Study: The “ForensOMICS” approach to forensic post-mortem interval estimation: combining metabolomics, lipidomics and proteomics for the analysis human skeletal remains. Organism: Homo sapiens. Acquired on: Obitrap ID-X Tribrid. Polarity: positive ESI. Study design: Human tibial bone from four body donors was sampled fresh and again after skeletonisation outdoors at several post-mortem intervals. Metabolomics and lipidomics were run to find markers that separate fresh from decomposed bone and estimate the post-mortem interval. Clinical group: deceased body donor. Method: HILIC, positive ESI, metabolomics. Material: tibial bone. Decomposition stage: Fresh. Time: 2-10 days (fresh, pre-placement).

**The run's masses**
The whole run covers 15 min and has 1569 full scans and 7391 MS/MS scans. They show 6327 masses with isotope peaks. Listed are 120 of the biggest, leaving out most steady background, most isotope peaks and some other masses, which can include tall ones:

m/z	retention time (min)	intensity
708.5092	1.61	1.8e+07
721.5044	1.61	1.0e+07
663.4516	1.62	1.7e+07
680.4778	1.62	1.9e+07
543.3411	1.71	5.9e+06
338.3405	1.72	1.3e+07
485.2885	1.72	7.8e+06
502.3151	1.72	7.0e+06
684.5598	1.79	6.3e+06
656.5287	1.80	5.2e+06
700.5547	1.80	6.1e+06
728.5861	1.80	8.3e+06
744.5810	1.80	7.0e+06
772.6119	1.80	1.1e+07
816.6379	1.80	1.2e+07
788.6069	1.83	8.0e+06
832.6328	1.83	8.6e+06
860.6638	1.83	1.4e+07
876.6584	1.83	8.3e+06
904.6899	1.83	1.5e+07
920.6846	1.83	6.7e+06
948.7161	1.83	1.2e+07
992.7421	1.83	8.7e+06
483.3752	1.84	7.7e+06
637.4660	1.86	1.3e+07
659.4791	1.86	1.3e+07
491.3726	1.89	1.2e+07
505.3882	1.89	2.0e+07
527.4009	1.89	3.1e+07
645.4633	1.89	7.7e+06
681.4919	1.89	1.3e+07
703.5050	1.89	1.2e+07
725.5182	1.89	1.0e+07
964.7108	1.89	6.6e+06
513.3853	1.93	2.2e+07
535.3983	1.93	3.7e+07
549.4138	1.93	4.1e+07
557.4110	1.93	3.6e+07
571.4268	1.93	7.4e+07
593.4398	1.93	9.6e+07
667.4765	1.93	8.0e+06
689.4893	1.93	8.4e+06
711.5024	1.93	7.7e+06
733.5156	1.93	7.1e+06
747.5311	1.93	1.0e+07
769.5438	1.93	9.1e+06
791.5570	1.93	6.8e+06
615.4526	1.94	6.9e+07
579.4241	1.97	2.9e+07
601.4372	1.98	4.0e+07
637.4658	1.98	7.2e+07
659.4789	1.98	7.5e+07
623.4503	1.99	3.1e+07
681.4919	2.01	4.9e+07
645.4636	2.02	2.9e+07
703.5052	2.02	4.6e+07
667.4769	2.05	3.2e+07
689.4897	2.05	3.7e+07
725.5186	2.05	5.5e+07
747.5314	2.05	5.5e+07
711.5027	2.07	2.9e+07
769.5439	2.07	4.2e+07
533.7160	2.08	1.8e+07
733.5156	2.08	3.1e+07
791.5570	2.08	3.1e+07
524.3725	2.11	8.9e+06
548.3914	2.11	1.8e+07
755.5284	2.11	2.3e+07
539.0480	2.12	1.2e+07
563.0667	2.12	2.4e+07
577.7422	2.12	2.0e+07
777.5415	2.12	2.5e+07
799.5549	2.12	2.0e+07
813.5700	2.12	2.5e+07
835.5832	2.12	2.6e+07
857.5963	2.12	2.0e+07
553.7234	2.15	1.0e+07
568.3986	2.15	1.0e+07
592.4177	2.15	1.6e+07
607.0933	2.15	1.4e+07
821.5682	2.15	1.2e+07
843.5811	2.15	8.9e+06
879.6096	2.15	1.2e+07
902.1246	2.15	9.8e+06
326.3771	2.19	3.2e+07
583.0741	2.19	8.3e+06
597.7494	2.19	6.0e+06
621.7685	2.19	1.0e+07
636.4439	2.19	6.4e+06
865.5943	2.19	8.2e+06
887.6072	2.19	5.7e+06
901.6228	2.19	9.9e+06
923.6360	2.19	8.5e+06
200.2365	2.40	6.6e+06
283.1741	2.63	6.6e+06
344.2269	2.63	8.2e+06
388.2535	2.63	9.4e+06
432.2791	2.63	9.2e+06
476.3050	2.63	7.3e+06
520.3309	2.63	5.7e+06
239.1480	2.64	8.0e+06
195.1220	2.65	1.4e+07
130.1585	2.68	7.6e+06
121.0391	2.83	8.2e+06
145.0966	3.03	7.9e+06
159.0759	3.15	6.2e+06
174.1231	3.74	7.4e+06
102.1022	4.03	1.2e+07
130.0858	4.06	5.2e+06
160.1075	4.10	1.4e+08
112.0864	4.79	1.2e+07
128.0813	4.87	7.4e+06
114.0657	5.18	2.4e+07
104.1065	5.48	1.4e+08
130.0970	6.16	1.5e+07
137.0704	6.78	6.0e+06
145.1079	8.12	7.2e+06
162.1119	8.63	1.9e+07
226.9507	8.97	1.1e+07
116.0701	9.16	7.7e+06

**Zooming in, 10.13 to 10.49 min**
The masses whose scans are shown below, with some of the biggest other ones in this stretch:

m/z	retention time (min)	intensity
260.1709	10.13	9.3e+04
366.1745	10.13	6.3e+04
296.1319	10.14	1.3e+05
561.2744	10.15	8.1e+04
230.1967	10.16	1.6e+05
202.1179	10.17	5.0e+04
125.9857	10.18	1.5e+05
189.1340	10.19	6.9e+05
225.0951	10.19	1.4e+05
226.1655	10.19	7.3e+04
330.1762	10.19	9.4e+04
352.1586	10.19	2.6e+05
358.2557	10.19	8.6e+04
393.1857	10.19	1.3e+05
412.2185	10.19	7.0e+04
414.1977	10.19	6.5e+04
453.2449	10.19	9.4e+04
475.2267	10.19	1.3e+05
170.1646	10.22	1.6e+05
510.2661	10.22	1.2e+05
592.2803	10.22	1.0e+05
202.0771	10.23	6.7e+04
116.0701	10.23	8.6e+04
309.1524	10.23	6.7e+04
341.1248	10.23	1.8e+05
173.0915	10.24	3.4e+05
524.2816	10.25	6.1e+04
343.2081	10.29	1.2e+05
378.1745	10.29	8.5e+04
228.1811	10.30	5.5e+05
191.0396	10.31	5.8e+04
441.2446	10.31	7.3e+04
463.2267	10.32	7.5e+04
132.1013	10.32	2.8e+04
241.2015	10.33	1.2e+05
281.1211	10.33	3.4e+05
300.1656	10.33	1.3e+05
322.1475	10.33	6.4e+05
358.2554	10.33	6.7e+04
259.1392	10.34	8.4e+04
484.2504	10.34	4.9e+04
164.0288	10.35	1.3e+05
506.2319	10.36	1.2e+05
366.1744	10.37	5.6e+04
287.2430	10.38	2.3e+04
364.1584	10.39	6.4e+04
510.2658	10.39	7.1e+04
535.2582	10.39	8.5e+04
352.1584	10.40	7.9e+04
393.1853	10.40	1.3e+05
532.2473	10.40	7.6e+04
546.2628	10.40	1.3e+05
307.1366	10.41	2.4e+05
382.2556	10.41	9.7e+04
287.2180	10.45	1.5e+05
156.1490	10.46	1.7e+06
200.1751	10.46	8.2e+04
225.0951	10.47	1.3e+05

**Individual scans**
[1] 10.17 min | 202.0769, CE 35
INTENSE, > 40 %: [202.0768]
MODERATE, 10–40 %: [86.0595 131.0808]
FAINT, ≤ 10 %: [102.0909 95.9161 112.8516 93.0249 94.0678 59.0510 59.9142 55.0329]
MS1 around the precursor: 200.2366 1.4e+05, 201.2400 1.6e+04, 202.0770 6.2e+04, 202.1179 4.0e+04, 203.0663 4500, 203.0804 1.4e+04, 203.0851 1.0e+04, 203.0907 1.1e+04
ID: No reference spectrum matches. No confident formula.

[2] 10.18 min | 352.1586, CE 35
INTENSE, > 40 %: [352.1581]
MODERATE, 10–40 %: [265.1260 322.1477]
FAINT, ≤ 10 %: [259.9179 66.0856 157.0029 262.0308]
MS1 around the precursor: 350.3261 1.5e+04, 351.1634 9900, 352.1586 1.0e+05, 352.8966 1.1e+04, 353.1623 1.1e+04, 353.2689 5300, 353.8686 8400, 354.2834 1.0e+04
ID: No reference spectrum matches. No confident formula. Neutral losses: CH2O to 322.1477.

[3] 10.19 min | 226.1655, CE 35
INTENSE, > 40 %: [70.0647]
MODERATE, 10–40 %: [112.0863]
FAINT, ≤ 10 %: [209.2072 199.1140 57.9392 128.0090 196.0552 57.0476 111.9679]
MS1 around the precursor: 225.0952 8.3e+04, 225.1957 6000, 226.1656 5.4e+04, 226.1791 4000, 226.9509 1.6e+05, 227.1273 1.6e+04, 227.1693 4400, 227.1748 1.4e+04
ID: Best ion formula, uncertain: C10H20N5O+. A better scan would help confirm this.
Assigned peaks: 112.0863 C5H10N3+; 70.0647 C4H8N+

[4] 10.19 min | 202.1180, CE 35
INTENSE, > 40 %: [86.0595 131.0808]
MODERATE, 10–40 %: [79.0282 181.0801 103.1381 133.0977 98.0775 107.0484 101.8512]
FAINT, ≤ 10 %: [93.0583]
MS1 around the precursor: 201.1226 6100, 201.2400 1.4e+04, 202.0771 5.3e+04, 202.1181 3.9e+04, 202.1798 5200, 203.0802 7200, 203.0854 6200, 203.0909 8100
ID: Best ion formula, uncertain: C8H16N3O3+. Class: Carboxylic acids and derivatives. The spectrum may be mixed.
Assigned peaks: 131.0808 C5H11N2O2+; 107.0484 C7H7O+; 86.0595 C4H8NO+; 79.0282 C4H3N2+

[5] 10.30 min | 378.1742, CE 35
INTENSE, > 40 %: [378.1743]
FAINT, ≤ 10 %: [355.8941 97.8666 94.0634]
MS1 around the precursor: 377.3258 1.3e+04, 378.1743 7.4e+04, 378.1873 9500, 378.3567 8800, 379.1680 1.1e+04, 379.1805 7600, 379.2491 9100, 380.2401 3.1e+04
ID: Best ion formula, uncertain: C15H25N5NaO5+. This ion alone may not settle the call.

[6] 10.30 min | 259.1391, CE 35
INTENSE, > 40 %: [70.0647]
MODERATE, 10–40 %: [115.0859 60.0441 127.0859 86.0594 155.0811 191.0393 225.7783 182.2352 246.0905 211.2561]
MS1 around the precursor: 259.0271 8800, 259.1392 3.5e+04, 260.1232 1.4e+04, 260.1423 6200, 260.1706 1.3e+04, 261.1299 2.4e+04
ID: Ion C10H19N4O4+, likely [M+H]+ of C10H18N4O4; structure open. Class: Polypeptides.
Chance of each structure for C10H18N4O4 [M+H]+: NC(=O)C1CCCN1C(=O)CNC(=O)C(N)CO (in silico) (6%); NCC(=O)NC(CO)C(=O)N1CCCC1C(N)=O (in silico) (5%); not listed (89%)
Assigned peaks: 155.0811 C7H11N2O2+; 127.0859 C6H11N2O+; 115.0859 C5H11N2O+; 86.0594 C4H8NO+; 70.0647 C4H8N+; 60.0441 C2H6NO+

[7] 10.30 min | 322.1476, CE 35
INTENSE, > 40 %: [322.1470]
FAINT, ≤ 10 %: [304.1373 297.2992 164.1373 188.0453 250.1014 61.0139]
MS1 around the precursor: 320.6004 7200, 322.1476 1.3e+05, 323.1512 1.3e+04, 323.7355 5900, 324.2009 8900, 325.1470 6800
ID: Best ion formula, uncertain: C12H21N5NaO4+. A better scan would help confirm this.
Assigned peaks: 322.1470 C12H21N5NaO4+ (precursor); 304.1373 C12H19N5NaO3+; 250.1014 C9H15N4NaO3+•; 188.0453 C9H6N3O2+

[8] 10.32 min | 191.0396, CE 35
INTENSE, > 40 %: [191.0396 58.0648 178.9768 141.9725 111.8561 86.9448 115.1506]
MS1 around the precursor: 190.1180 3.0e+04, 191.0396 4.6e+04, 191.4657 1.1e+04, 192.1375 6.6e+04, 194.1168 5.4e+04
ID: Likely inorganic or metal-containing ion.

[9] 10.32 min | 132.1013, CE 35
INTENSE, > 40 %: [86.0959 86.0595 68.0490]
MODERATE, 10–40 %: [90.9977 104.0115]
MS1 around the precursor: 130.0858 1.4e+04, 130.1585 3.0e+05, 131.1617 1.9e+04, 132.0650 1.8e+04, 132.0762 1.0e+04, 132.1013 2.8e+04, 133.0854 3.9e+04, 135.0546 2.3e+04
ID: Ion C6H14NO2+, likely [M+H]+ of C6H13NO2; structure open. Class: Carboxylic acids and derivatives. The spectrum may be mixed.
Assigned peaks: 86.0959 C5H12N+; 86.0595 C4H8NO+; 68.0490 C4H6N+

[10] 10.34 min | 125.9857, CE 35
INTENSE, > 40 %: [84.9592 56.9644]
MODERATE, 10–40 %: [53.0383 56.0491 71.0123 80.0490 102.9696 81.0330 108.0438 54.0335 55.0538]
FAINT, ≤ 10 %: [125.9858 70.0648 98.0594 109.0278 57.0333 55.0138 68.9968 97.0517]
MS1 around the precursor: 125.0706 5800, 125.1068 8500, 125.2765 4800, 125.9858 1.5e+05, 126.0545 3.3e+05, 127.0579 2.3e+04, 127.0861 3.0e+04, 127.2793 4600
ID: Likely calcium adduct ion: CaC3H4NO2+. The spectrum may be mixed.

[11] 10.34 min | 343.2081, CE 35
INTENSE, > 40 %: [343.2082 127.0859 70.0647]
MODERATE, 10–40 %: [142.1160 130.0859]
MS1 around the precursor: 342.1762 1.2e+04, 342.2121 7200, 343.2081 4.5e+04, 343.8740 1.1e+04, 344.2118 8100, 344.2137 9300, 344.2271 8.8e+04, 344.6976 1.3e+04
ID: Ion C14H27N6O4+, likely [M+H]+ of C14H26N6O4; structure open. A better scan would help confirm this.
Assigned peaks: 343.2082 C14H27N6O4+ (precursor); 130.0859 C6H12NO2+; 127.0859 C6H11N2O+; 70.0647 C4H8N+

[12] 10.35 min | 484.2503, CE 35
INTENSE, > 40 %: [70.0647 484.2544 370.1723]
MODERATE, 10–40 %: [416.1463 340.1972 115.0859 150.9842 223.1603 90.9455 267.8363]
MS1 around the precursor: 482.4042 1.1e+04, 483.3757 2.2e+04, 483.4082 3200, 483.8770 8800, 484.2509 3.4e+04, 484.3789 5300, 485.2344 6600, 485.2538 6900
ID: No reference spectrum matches. No confident formula.

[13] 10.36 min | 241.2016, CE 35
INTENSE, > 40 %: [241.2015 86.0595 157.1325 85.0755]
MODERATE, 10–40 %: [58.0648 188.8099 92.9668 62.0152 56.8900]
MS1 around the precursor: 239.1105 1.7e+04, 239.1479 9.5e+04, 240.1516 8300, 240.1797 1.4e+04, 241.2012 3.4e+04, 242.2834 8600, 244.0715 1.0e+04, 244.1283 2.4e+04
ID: Best ion formula, uncertain: C12H25N4O+.
Assigned peaks: 241.2015 C12H25N4O+ (precursor); 157.1325 C8H17N2O+; 86.0595 C4H8NO+; 85.0755 C4H9N2+; 58.0648 C3H8N+

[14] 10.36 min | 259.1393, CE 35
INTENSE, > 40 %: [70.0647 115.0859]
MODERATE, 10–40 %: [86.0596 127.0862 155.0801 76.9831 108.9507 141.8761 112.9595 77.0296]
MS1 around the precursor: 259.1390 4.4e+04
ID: Ion C10H19N4O4+, likely [M+H]+ of C10H18N4O4; structure open. Class: Polypeptides.
Chance of each structure for C10H18N4O4 [M+H]+: NC(=O)C1CCCN1C(=O)CNC(=O)C(N)CO (in silico) (6%); NCC(=O)NC(CO)C(=O)N1CCCC1C(N)=O (in silico) (5%); not listed (89%)
Assigned peaks: 155.0801 C7H11N2O2+; 127.0862 C6H11N2O+; 115.0859 C5H11N2O+; 86.0596 C4H8NO+; 70.0647 C4H8N+

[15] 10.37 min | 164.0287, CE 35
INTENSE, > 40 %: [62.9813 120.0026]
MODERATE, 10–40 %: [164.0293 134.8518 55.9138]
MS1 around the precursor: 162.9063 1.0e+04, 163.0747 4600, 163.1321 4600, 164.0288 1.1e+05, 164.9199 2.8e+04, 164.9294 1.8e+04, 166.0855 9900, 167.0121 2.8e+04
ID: Likely inorganic or metal-containing ion.

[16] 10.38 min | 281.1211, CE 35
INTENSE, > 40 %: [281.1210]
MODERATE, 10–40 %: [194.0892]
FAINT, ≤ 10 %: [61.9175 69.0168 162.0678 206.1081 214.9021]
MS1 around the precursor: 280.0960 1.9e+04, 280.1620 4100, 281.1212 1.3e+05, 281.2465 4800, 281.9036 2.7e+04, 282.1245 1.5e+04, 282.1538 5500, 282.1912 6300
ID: Comes out with scan 6, and together they fit one molecule, C10H18N4O4, as [M+H]+ there and [M+Na]+ here. The ion is then C10H18N4NaO4+.

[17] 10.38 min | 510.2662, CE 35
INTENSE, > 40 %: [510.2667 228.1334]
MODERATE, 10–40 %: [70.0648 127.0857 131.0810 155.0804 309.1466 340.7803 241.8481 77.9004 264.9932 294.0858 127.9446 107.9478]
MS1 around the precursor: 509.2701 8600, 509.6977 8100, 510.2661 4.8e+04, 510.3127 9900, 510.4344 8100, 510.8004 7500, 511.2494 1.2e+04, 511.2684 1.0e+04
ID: Ion C22H36N7O7+, likely [M+H]+ of C22H35N7O7; structure open. Class: Polypeptides. A better scan would help confirm this.
Assigned peaks: 510.2667 C22H36N7O7+ (precursor); 228.1334 C10H18N3O3+; 155.0804 C7H11N2O2+; 131.0810 C5H11N2O2+; 127.0857 C6H11N2O+; 70.0648 C4H8N+

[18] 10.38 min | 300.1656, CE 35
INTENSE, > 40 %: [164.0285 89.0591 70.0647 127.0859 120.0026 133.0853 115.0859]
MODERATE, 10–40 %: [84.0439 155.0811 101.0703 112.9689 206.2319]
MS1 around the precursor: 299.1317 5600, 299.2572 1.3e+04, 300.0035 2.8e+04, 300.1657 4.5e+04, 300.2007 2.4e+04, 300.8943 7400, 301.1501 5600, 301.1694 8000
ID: Ion C12H22N5O4+, likely [M+H]+ of C12H21N5O4; structure open. A better scan would help confirm this. The spectrum may be mixed.
Chance of each structure for C12H21N5O4 [M+H]+: NC(=O)CCC(N)C(=O)NCC(=O)N1CCCC1C(N)=O (in silico) (13%); not listed (87%)
Assigned peaks: 155.0811 C7H11N2O2+; 133.0853 C6H13O3+; 127.0859 C6H11N2O+; 115.0859 C5H11N2O+; 101.0703 C4H9N2O+; 89.0591 C4H9O2+; 84.0439 C4H6NO+; 70.0647 C4H8N+

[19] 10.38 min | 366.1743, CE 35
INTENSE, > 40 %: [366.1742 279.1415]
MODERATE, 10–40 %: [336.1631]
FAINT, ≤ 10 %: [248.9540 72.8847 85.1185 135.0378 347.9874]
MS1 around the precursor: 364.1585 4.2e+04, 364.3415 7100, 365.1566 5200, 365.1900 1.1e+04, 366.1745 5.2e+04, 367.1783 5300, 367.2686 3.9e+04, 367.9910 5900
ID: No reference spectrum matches. Tentative formulas, best first: C15H28NO9+ 0.54. Assuming C15H28NO9+: fragment formulas: 336.1631 C14H26NO8+, 279.1415 C12H23O7+. Neutral losses: CH2O to 336.1631.

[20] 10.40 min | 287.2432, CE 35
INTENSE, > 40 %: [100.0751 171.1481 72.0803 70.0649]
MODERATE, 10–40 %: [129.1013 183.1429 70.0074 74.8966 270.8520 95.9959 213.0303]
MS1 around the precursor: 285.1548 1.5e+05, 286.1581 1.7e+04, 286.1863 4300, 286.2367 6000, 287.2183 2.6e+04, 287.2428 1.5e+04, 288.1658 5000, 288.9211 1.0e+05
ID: Best ion formula, uncertain: C14H31N4O2+. The spectrum may be mixed.
Chance of each structure for C14H30N4O2 [M+H]+: N1,N12-Diacetylspermine, CC(=O)NCCCNCCCCNCCCNC(C)=O (42%); not listed (58%)
Assigned peaks: 171.1481 C9H19N2O+; 129.1013 C6H13N2O+; 100.0751 C5H10NO+; 72.0803 C4H10N+; 70.0649 C4H8N+

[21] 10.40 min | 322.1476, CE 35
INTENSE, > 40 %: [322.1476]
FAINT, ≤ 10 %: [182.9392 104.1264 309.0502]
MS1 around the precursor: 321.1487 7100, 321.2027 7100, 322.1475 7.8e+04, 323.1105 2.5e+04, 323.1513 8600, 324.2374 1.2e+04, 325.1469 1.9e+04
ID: Appears at about the same time as scan 18, and together they fit one molecule, C12H21N5O4, as [M+H]+ there and [M+Na]+ here. The ion is then C12H21N5NaO4+.

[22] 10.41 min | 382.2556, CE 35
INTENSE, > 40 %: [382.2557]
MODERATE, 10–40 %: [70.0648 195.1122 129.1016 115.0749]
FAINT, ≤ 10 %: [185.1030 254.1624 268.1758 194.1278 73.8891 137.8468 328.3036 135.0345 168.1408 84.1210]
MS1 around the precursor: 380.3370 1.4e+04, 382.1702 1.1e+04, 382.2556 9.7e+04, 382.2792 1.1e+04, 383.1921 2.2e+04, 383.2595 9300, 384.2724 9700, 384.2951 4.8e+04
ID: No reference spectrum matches. No confident formula.

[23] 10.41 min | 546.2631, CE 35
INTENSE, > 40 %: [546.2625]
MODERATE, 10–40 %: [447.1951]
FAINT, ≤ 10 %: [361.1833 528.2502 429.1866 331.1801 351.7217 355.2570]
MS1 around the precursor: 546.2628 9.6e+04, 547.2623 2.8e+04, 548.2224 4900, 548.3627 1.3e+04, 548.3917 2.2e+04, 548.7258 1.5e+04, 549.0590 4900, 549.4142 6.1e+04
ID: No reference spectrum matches. No confident formula.

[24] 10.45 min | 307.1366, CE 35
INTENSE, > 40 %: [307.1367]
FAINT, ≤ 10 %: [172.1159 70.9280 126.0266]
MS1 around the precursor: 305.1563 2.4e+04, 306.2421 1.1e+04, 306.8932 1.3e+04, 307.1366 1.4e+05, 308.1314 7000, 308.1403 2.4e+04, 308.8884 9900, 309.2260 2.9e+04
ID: Ion formula C12H20N4NaO4+; adduct and structure open. This ion alone may not settle the call.

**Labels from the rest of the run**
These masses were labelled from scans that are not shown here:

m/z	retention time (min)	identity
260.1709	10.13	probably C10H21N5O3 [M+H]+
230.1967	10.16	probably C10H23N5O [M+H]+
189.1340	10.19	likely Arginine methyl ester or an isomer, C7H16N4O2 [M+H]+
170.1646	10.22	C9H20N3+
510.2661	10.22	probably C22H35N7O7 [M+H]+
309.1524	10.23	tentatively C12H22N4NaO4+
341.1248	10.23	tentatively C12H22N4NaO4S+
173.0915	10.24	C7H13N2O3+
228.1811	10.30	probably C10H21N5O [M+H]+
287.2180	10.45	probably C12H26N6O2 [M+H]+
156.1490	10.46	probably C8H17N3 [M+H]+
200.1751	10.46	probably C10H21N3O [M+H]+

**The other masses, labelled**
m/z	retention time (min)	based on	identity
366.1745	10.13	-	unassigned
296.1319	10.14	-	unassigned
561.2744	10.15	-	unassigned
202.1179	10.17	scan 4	tentatively C8H16N3O3+ (the spectrum may be mixed)
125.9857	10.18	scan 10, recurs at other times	probably a calcium adduct ion (perhaps background, or a peak's tail)
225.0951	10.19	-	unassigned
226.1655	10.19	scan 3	tentatively C10H20N5O+
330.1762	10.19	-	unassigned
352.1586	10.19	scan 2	unassigned
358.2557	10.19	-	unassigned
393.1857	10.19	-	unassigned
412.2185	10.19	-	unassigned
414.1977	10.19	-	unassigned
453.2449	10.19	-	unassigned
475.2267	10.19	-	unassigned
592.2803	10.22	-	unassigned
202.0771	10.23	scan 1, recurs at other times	unassigned (perhaps background, or a peak's tail)
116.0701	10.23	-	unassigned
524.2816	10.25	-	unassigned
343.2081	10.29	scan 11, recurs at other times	probably C14H26N6O4 [M+H]+ (perhaps background, or a peak's tail)
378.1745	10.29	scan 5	tentatively C15H25N5NaO5+
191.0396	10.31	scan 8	probably an inorganic or metal-containing ion
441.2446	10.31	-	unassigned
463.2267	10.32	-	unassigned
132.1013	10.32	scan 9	probably C6H13NO2 [M+H]+ (the spectrum may be mixed)
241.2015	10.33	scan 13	tentatively C12H25N4O+
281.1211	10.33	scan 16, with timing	probably [M+Na]+ of the molecule that gives 259.1392 (C10H18N4O4)
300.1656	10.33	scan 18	probably C12H21N5O4 [M+H]+ (the spectrum may be mixed)
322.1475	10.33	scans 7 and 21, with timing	probably [M+Na]+ of the molecule that gives 300.1656 (C12H21N5O4)
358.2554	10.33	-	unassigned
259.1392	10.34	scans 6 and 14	probably C10H18N4O4 [M+H]+
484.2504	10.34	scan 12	unassigned
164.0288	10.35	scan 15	probably an inorganic or metal-containing ion
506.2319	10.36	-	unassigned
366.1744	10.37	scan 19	unassigned
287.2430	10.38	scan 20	tentatively C14H31N4O2+ (the spectrum may be mixed)
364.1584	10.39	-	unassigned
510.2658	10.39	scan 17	probably C22H35N7O7 [M+H]+
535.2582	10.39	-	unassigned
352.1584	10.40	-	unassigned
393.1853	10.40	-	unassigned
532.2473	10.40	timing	probably [M+Na]+ of the molecule that gives 510.2658 (C22H35N7O7)
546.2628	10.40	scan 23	unassigned
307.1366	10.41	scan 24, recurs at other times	probably C12H20N4NaO4+ (perhaps background, or a peak's tail)
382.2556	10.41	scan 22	unassigned
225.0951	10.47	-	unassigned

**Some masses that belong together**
- At 10.33 min, 2 masses probably come from one molecule, C12H21N5O4: 300.1656 [M+H]+ and 322.1475 [M+Na]+.
- At 10.34 min, 2 masses probably come from one molecule, C10H18N4O4: 259.1392 [M+H]+ and 281.1211 [M+Na]+.
- At 10.39 min, 2 masses probably come from one molecule, C22H35N7O7: 510.2658 [M+H]+ and 532.2473 [M+Na]+.